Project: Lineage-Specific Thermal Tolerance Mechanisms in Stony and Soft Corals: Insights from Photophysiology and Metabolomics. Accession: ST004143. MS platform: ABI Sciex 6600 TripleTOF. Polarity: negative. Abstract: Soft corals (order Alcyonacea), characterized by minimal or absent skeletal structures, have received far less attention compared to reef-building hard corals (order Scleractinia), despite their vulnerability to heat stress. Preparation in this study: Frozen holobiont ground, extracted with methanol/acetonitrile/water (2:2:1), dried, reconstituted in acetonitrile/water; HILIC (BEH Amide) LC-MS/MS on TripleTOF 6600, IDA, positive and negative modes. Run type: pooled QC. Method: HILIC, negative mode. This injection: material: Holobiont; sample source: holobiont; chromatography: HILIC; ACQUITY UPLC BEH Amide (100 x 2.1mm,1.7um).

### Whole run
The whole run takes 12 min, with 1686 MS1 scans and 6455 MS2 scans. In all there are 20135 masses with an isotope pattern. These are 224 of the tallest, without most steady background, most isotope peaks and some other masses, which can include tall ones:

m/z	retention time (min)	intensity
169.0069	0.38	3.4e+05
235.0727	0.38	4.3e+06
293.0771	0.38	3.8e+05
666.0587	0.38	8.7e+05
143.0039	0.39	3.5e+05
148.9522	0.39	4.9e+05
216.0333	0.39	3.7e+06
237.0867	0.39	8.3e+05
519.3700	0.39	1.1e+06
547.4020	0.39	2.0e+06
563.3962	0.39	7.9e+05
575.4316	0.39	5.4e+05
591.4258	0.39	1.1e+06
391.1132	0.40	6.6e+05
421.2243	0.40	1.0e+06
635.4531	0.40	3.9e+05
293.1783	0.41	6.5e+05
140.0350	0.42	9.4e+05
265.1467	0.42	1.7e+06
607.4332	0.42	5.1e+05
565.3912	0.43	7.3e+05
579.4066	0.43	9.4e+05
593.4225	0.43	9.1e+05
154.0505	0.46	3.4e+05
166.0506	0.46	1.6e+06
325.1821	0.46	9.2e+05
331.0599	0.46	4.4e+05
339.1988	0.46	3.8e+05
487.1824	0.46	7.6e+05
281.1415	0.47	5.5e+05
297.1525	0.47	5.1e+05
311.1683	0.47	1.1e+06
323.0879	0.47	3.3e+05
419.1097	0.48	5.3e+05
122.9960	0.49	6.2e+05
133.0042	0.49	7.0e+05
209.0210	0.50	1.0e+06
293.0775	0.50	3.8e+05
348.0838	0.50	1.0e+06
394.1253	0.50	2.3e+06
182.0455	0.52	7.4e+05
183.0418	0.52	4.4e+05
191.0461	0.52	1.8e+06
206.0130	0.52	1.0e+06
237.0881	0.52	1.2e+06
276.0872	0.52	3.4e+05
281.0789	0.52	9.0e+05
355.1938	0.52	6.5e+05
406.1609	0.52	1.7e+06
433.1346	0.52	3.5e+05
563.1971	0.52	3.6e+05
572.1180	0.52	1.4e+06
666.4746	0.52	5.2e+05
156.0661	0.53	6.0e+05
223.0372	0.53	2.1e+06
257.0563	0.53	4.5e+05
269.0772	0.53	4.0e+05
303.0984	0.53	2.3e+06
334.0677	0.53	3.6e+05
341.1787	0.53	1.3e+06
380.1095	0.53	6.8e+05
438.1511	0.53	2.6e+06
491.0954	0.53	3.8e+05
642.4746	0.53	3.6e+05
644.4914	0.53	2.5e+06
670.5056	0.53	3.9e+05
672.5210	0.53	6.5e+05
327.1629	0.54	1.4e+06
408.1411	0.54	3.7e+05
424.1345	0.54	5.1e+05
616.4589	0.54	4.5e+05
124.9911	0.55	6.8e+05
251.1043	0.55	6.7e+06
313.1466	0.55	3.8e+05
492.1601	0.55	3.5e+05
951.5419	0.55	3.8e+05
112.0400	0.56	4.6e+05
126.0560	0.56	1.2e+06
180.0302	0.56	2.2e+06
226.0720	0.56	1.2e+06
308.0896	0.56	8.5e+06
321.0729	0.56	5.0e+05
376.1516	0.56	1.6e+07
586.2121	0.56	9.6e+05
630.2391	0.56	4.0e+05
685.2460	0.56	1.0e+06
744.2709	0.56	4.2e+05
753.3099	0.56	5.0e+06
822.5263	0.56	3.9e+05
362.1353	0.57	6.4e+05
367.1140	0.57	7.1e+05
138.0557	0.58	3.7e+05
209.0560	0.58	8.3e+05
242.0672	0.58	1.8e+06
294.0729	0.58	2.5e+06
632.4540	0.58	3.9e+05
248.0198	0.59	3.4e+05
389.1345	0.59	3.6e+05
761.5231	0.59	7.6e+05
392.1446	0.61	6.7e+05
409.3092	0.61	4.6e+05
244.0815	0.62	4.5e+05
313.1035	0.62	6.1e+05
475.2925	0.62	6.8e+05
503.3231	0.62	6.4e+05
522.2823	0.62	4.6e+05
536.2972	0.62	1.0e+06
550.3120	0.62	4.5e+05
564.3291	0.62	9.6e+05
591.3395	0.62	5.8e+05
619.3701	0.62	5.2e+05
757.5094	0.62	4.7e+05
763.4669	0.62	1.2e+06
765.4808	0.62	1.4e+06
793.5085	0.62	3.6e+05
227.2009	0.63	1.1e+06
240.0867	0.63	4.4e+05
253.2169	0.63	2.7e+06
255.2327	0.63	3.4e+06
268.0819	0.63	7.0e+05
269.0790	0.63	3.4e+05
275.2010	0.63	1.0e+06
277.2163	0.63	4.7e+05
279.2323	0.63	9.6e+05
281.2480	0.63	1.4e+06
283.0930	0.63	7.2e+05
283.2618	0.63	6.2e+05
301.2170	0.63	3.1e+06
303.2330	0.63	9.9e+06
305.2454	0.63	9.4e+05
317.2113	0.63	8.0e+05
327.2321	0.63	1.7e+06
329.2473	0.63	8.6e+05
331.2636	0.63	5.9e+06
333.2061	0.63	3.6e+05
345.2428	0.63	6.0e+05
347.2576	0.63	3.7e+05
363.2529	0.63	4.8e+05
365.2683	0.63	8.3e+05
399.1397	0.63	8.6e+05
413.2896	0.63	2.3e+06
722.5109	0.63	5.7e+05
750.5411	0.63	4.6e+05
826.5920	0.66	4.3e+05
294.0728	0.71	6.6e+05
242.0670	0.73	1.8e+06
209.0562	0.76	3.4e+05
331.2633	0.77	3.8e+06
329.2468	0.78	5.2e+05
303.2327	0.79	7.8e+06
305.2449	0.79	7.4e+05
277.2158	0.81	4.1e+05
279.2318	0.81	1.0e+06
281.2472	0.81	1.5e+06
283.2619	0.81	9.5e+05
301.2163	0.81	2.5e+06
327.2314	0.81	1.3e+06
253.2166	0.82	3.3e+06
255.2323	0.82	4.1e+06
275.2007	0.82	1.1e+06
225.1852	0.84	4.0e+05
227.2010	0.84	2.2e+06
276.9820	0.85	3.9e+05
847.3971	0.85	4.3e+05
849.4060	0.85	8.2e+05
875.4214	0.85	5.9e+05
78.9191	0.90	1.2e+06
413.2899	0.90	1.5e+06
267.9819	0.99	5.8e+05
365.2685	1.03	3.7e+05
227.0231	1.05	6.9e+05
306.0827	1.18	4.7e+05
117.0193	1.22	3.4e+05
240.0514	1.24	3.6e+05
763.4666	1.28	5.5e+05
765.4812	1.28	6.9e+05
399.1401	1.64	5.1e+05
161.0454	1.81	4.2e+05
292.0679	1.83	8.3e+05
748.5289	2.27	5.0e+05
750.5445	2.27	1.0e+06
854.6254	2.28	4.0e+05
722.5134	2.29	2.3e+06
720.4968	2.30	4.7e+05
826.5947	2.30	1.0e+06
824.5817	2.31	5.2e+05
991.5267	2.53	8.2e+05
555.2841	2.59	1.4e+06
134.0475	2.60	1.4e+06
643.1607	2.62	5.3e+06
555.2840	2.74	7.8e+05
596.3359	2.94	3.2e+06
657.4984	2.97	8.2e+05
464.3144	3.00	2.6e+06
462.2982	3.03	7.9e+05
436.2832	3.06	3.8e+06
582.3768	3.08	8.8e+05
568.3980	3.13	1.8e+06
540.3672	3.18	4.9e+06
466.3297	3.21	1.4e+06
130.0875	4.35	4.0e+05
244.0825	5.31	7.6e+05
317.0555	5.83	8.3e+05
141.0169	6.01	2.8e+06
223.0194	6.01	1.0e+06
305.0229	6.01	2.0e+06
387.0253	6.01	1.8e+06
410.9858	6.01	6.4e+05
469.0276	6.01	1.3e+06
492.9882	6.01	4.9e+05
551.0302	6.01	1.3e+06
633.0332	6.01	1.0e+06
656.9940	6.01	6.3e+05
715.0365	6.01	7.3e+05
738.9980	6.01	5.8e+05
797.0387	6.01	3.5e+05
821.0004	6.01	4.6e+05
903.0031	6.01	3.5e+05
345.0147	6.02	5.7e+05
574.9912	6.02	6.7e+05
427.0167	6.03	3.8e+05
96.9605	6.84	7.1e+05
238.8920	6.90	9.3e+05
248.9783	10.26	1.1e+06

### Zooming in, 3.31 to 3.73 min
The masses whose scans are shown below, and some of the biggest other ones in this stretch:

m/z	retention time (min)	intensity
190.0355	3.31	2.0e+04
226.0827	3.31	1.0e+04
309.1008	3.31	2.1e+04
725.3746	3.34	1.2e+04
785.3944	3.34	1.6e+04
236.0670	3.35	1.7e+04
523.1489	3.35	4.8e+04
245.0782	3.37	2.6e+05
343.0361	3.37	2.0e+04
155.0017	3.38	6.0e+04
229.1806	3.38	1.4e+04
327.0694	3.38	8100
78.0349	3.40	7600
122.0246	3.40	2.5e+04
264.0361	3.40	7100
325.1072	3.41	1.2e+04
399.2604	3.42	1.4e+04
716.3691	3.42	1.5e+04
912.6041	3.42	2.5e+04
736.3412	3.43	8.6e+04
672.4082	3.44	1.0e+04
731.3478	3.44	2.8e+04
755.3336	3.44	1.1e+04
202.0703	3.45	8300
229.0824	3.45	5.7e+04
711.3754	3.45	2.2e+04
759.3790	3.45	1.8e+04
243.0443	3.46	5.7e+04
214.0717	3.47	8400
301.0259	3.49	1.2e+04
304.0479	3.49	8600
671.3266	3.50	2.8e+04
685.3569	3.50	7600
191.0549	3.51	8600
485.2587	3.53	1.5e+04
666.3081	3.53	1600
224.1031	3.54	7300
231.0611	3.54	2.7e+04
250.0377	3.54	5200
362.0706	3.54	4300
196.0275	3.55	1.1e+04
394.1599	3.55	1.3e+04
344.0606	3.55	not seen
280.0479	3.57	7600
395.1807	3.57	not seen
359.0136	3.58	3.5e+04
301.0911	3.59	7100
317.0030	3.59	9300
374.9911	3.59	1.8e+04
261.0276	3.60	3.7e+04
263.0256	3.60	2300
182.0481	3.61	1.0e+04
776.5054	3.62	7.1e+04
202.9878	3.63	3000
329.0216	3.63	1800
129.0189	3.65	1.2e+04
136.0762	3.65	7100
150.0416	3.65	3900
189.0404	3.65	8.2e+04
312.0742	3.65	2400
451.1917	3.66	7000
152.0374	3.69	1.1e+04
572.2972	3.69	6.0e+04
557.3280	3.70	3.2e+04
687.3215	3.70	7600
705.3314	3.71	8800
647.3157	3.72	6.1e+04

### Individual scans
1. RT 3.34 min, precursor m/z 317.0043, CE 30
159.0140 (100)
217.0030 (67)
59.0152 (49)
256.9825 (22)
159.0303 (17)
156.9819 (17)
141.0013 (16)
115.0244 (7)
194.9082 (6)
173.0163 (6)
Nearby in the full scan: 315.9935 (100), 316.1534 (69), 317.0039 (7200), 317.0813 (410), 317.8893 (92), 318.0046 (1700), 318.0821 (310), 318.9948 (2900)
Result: Mass differences fit C2H4O2 to 256.9825. By mass alone: 59.0152 C2H3O2-. No confident formula. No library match.

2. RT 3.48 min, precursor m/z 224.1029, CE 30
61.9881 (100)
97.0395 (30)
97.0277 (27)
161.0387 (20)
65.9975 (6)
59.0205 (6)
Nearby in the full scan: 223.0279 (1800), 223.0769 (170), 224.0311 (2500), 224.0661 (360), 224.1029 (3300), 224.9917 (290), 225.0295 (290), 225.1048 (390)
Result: Precursor ion composition C10H14N3O3-; no structure assigned.
Assigned peaks: 65.9975 = C3NO-; 97.0395 = C4H5N2O-

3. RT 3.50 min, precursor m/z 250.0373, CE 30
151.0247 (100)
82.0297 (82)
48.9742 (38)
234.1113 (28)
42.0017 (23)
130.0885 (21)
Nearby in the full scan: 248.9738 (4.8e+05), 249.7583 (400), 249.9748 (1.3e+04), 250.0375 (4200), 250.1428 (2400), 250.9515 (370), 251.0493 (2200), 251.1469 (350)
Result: Candidate ion formulas, none certain: C8H12NO6S-, score 0.51. Top candidate: [M-H]- of C8H13NO6S. Under C8H12NO6S-: fragment formulas: 151.0247 C4H7O6-, 130.0885 C6H12NO2-, 82.0297 C4H4NO-, 48.9742 HOS-. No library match. The spectrum may be mixed.

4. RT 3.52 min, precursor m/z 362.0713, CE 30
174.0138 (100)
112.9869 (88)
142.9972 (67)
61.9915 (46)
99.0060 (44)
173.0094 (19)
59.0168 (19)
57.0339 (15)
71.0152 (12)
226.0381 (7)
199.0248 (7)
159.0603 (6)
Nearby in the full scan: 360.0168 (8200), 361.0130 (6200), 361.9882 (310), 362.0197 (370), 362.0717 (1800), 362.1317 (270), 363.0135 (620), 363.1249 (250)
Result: By mass alone: 142.9972 C5H3O5-, 71.0152 C3H3O2-, 57.0339 C3H5O-. No confident formula. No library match.

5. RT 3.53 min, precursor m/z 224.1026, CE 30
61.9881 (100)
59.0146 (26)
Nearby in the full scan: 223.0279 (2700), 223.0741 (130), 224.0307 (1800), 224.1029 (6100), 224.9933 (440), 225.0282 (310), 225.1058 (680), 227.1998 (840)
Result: Ion formula probably C10H14N3O3-.
Assigned peaks: 59.0146 = C2H3O2-

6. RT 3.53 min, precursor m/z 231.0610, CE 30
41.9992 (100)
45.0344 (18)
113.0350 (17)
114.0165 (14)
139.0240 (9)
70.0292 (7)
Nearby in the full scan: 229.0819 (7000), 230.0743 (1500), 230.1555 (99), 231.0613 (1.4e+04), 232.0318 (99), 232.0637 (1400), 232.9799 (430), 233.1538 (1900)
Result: Likely formula C8H12N2O6 ([M-H]-, ion C8H11N2O6-).
Assigned peaks: 41.9992 = CNO-; 45.0344 = C2H5O-; 70.0292 = C3H4NO-; 113.0350 = C4H5N2O2-; 139.0240 = C3H7O6- (loss of C5H4N2)

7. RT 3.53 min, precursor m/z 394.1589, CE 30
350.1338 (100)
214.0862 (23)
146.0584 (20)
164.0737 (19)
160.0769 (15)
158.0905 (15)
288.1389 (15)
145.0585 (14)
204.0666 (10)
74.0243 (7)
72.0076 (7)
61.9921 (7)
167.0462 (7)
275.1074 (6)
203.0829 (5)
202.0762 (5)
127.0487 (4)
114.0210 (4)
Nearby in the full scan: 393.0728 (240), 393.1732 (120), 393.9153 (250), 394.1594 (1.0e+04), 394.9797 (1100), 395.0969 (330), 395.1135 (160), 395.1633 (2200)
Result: Likely formula C18H25N3O7 ([M-H]-, ion C18H24N3O7-).
Assigned peaks: 74.0243 = C2H4NO2-; 160.0769 = C10H10NO-; 167.0462 = C7H7N2O3-; 203.0829 = C11H11N2O2-; 204.0666 = C11H10NO3-; 214.0862 = C13H12NO2-; 350.1338 = C16H20N3O6- (loss of C2H4O)
Candidates for C18H25N3O7 [M-H]-, with the chance of each: Glu-Phe-Thr, CC(O)C(NC(=O)C(Cc1ccccc1)NC(=O)C(N)CCC(=O)O)C(=O)O: 20%; not listed: 80%

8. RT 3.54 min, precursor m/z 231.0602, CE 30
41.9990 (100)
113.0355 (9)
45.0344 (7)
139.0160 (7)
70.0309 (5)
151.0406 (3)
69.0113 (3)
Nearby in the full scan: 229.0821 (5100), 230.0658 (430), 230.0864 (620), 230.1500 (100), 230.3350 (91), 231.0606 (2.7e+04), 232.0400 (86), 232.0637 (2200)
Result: Likely formula C8H12N2O6 ([M-H]-, ion C8H11N2O6-). Class: Carboxylic acids and derivatives.
Assigned peaks: 41.9990 = CNO-; 45.0344 = C2H5O-; 70.0309 = C3H4NO-; 113.0355 = C4H5N2O2-; 139.0160 = C5H3N2O3- (loss of C3H8O3)

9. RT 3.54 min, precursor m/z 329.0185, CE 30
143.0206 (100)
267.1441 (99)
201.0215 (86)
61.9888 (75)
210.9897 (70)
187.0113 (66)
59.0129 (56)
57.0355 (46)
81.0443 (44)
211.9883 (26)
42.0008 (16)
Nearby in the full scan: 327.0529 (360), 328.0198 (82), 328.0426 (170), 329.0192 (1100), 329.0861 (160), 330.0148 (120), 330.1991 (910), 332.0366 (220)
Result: By mass alone: 59.0129 C2H3O2-, 57.0355 C3H5O-. No confident formula. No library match.

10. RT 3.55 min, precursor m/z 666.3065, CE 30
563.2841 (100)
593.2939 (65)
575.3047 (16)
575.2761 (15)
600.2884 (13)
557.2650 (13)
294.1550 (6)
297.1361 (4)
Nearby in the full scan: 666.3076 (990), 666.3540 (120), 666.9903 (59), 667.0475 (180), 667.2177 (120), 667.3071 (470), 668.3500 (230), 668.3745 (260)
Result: Candidate ion formulas, none certain: C40H44NO8-, score 0.25. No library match.

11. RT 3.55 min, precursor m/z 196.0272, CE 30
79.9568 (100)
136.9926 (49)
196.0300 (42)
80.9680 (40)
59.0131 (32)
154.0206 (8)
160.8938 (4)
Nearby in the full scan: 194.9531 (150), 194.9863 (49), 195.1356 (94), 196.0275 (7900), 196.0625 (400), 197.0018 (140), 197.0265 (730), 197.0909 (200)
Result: Likely formula C5H11NO5S ([M-H]-, ion C5H10NO5S-).
Assigned peaks: 59.0131 = C2H3O2-; 136.9926 = C3H5O4S- (loss of C2H5NO); 196.0300 = C5H10NO5S- precursor
Candidates for C5H11NO5S [M-H]-, with the chance of each: CC(=O)NC(CO)CS(=O)(=O)O (in silico): 6%; 3-[acetyl(hydroxy)amino]propane-1-sulfonic acid, CC(=O)N(O)CCCS(=O)(=O)O: 5%; not listed: 89%

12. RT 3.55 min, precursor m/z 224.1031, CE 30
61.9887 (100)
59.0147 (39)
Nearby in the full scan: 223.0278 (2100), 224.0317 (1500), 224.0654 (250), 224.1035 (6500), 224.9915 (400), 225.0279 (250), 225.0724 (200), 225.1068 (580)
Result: Ion formula probably C10H14N3O3-.
Assigned peaks: 59.0147 = C2H3O2-

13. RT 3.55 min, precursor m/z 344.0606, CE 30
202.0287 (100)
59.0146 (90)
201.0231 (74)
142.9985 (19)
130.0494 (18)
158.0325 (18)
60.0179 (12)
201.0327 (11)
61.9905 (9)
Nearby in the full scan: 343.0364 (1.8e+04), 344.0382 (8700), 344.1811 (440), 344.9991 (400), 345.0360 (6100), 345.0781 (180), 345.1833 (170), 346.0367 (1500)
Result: By mass alone: 142.9985 C5H3O5-, 59.0146 C2H3O2-. No confident formula. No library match.

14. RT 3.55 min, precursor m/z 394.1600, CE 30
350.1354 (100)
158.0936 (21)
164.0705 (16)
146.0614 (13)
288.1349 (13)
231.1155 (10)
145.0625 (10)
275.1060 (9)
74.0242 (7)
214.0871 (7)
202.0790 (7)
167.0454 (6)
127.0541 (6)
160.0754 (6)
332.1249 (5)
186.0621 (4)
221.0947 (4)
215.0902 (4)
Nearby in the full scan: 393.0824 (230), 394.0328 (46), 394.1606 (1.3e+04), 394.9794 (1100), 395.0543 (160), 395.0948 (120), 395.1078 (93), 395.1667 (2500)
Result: Likely formula C18H25N3O7 ([M-H]-, ion C18H24N3O7-).
Assigned peaks: 74.0242 = C2H4NO2-; 127.0541 = C10H7-; 145.0625 = C5H9N2O3-; 146.0614 = C9H8NO-; 158.0936 = C6H12N3O2-; 160.0754 = C10H10NO-; 164.0705 = C9H10NO2-; 167.0454 = C7H7N2O3-; 186.0621 = C4H12NO7-; 214.0871 = C13H12NO2-; 221.0947 = C11H13N2O3-; 231.1155 = C13H15N2O2-; 288.1349 = C15H18N3O3-; 332.1249 = C16H18N3O5- (loss of C2H6O2); 350.1354 = C16H20N3O6- (loss of C2H4O)
Candidates for C18H25N3O7 [M-H]-, with the chance of each: Glu-Phe-Thr, CC(O)C(NC(=O)C(Cc1ccccc1)NC(=O)C(N)CCC(=O)O)C(=O)O: 20%; not listed: 80%

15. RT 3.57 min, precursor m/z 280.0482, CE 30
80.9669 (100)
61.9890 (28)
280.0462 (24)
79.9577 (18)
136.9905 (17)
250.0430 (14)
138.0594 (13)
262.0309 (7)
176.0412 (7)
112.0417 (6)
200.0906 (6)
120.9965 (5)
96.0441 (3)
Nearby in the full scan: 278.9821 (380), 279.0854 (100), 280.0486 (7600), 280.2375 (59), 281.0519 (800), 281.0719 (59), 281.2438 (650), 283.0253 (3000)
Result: Ion formula probably C9H14NO7S-.

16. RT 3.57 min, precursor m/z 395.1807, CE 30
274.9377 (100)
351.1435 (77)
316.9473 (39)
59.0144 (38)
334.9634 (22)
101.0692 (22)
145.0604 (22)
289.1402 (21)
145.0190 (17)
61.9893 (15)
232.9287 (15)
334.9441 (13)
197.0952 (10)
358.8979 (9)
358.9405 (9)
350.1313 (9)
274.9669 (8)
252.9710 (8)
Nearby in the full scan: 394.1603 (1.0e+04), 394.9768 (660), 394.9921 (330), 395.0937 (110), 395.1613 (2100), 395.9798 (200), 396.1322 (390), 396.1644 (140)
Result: By mass alone: 145.0604 C5H9N2O3-, 59.0144 C2H3O2-. No confident formula. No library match.

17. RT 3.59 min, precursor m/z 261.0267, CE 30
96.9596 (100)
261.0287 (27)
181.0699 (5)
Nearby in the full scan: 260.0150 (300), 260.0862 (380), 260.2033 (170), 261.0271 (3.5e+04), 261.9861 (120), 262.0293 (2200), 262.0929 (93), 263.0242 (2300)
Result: Likely formula C6H14O9S ([M-H]-, ion C6H13O9S-).
Assigned peaks: 96.9596 = HO4S-; 261.0287 = C6H13O9S- precursor
Candidates for C6H14O9S [M-H]-, with the chance of each: O=S(=O)(O)OCC(O)C(O)C(O)C(O)CO (in silico): 11%; not listed: 89%

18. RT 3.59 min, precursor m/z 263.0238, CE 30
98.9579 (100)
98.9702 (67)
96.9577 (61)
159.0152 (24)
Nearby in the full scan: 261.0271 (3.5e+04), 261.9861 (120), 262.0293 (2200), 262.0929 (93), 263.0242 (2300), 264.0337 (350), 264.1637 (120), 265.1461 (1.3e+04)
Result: Ion formula probably C6H13O9S-. The selected precursor is its M+2 isotope peak.

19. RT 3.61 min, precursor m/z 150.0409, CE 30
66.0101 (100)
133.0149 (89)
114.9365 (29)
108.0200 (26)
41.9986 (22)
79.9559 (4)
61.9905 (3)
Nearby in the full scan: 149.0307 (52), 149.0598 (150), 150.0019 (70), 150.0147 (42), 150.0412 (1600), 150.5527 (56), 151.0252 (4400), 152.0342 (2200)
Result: Tentatively guanine, Nc1nc(O)c2[nH]cnc2n1 (C5H5N5O, [M-H]-).
Assigned peaks: 41.9986 = CNO-; 108.0200 = C4H2N3O- (loss of CH2N2)
Candidates for C5H5N5O [M-H]-, with the chance of each: guanine, Nc1nc(O)c2[nH]cnc2n1: 54%; 6-amino-1,4-dihydroimidazo[4,5-b]pyrazin-5-one, Nc1nc2[nH]cnc2[nH]c1=O: 4%; 6-amino-9H-purin-1-ium-1-olate, Nc1c2nc[nH]c2nc[n+]1[O-]: 3%; not listed: 39%

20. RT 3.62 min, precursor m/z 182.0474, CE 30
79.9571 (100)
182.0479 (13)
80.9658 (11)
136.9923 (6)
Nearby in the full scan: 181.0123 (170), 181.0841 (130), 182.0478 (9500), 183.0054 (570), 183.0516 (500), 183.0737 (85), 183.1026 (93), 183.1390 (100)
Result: Likely formula C5H13NO4S ([M-H]-, ion C5H12NO4S-).
Assigned peaks: 80.9658 = HO3S-; 136.9923 = C3H5O4S- (loss of C2H7N); 182.0479 = C5H12NO4S- precursor
Candidates for C5H13NO4S [M-H]-, with the chance of each: CN(C)C(O)CCS(=O)(=O)O (in silico): 14%; not listed: 86%

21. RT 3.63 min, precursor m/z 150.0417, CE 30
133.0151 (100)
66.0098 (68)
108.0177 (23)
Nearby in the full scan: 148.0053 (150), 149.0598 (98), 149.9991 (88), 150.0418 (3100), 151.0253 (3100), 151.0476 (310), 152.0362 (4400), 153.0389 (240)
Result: Likely guanine, Nc1nc(O)c2[nH]cnc2n1 (C5H5N5O, [M-H]-).
Candidates for C5H5N5O [M-H]-, with the chance of each: guanine, Nc1nc(O)c2[nH]cnc2n1: 89%; not listed: 11%

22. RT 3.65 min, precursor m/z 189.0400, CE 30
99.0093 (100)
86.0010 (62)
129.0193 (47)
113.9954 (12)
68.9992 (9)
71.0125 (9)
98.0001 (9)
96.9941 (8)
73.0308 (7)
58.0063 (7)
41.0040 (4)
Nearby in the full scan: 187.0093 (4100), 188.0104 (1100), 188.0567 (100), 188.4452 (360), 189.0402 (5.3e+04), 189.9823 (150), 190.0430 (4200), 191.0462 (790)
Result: Ion formula C7H9O6-; adduct and structure open.
Assigned peaks: 41.0040 = C2HO-; 68.9992 = C3HO2-; 71.0125 = C3H3O2-; 73.0308 = C3H5O2-; 96.9941 = C4HO3- (loss of C3H8O3); 99.0093 = C4H3O3- (loss of C3H6O3); 129.0193 = C5H5O4- (loss of C2H4O2)

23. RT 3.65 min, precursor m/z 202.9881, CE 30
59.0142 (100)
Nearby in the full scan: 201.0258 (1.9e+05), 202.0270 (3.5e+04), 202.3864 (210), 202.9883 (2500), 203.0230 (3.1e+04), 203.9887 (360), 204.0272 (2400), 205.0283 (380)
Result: By mass alone: 59.0142 C2H3O2-. No confident formula. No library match. The spectrum may be mixed.

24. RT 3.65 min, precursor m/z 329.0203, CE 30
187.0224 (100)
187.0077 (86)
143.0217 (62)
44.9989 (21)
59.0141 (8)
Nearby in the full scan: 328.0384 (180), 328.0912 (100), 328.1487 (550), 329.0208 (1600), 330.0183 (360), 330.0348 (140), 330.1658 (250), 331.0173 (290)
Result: By mass alone: 59.0141 C2H3O2-. Candidate ion formulas, none certain: C12H7F2N2O7-, score 0.32. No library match.

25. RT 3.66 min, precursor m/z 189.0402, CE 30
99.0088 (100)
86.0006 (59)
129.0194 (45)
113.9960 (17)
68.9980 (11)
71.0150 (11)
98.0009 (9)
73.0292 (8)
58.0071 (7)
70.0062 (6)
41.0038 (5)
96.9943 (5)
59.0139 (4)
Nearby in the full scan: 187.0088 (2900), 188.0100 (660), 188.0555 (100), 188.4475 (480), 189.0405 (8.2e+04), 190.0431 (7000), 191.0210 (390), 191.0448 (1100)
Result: Ion formula C7H9O6-; adduct and structure open.
Assigned peaks: 41.0038 = C2HO-; 68.9980 = C3HO2-; 71.0150 = C3H3O2-; 73.0292 = C3H5O2-; 96.9943 = C4HO3- (loss of C3H8O3); 99.0088 = C4H3O3- (loss of C3H6O3); 129.0194 = C5H5O4- (loss of C2H4O2)

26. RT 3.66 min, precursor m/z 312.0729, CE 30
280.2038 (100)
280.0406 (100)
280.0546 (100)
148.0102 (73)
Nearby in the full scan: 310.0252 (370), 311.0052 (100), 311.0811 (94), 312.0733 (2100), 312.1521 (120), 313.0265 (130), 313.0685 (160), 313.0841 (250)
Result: Ion formula probably C10H18NO8S-. This scan alone may not settle the call. Much of the strong signal is not assigned to this ion.

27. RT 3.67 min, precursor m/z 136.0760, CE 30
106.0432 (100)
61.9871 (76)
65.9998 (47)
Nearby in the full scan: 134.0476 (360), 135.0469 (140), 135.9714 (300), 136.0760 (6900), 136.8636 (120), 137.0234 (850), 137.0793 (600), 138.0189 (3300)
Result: Ion formula C8H10NO-; adduct and structure open.
Assigned peaks: 65.9998 = C3NO- (loss of C5H10)

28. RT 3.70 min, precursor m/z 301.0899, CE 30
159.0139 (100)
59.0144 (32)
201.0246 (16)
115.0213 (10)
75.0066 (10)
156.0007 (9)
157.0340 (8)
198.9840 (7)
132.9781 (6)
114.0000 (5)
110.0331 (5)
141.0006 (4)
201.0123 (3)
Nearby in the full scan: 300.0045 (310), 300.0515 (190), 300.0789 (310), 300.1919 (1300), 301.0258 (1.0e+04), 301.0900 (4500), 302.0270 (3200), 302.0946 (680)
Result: Ion formula probably C13H17O8-. This scan alone may not settle the call. The spectrum may be mixed.
Assigned peaks: 59.0144 = C2H3O2-; 132.9781 = C3HO6-

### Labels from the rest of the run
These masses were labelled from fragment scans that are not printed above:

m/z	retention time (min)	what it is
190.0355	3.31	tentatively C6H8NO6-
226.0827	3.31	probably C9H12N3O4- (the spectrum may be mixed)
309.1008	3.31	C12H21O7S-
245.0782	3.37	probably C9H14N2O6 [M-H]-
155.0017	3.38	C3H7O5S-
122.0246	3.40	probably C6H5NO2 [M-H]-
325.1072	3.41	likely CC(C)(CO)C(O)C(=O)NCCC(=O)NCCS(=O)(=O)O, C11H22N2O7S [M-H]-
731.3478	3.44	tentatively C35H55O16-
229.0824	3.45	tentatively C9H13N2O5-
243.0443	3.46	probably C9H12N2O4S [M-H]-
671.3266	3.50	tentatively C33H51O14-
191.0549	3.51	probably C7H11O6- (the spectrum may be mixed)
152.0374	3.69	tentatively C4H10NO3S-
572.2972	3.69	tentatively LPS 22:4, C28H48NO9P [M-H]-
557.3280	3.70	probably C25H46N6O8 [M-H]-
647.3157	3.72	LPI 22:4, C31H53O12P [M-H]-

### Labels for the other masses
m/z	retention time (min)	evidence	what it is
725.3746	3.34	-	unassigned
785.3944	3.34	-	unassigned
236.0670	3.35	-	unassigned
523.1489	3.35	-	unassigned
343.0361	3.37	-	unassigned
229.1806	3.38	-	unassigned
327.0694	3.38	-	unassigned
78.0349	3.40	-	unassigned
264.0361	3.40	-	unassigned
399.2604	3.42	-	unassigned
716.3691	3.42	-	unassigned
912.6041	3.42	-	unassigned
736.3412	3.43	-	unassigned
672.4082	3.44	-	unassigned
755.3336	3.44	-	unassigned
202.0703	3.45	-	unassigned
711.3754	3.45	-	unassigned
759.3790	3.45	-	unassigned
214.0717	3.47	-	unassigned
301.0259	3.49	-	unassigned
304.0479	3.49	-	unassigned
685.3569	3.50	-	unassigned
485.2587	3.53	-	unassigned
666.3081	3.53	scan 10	unassigned
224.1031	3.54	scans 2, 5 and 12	C10H14N3O3-
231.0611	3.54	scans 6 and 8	probably C8H12N2O6 [M-H]-
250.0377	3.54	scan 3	unassigned
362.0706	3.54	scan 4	unassigned
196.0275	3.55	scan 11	probably C5H11NO5S [M-H]-
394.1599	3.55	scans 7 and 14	probably C18H25N3O7 [M-H]-
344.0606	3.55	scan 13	unassigned
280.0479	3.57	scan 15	tentatively C9H14NO7S-
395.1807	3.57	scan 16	unassigned
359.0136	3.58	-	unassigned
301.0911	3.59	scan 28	tentatively C13H17O8- (the spectrum may be mixed)
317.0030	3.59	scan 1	unassigned
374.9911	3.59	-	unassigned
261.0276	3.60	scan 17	probably C6H14O9S [M-H]-
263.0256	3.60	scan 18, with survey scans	probably an isotope peak of 261.0276
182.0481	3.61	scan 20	probably C5H13NO4S [M-H]-
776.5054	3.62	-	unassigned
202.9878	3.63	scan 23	unassigned
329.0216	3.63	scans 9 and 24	unassigned
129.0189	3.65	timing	probably an in-source fragment of the molecule that gives 189.0404 (C7H9O6-)
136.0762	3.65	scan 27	C8H10NO-
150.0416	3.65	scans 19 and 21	likely guanine, C5H5N5O [M-H]-
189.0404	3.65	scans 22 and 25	C7H9O6-
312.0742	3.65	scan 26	tentatively C10H18NO8S- (the spectrum may be mixed)
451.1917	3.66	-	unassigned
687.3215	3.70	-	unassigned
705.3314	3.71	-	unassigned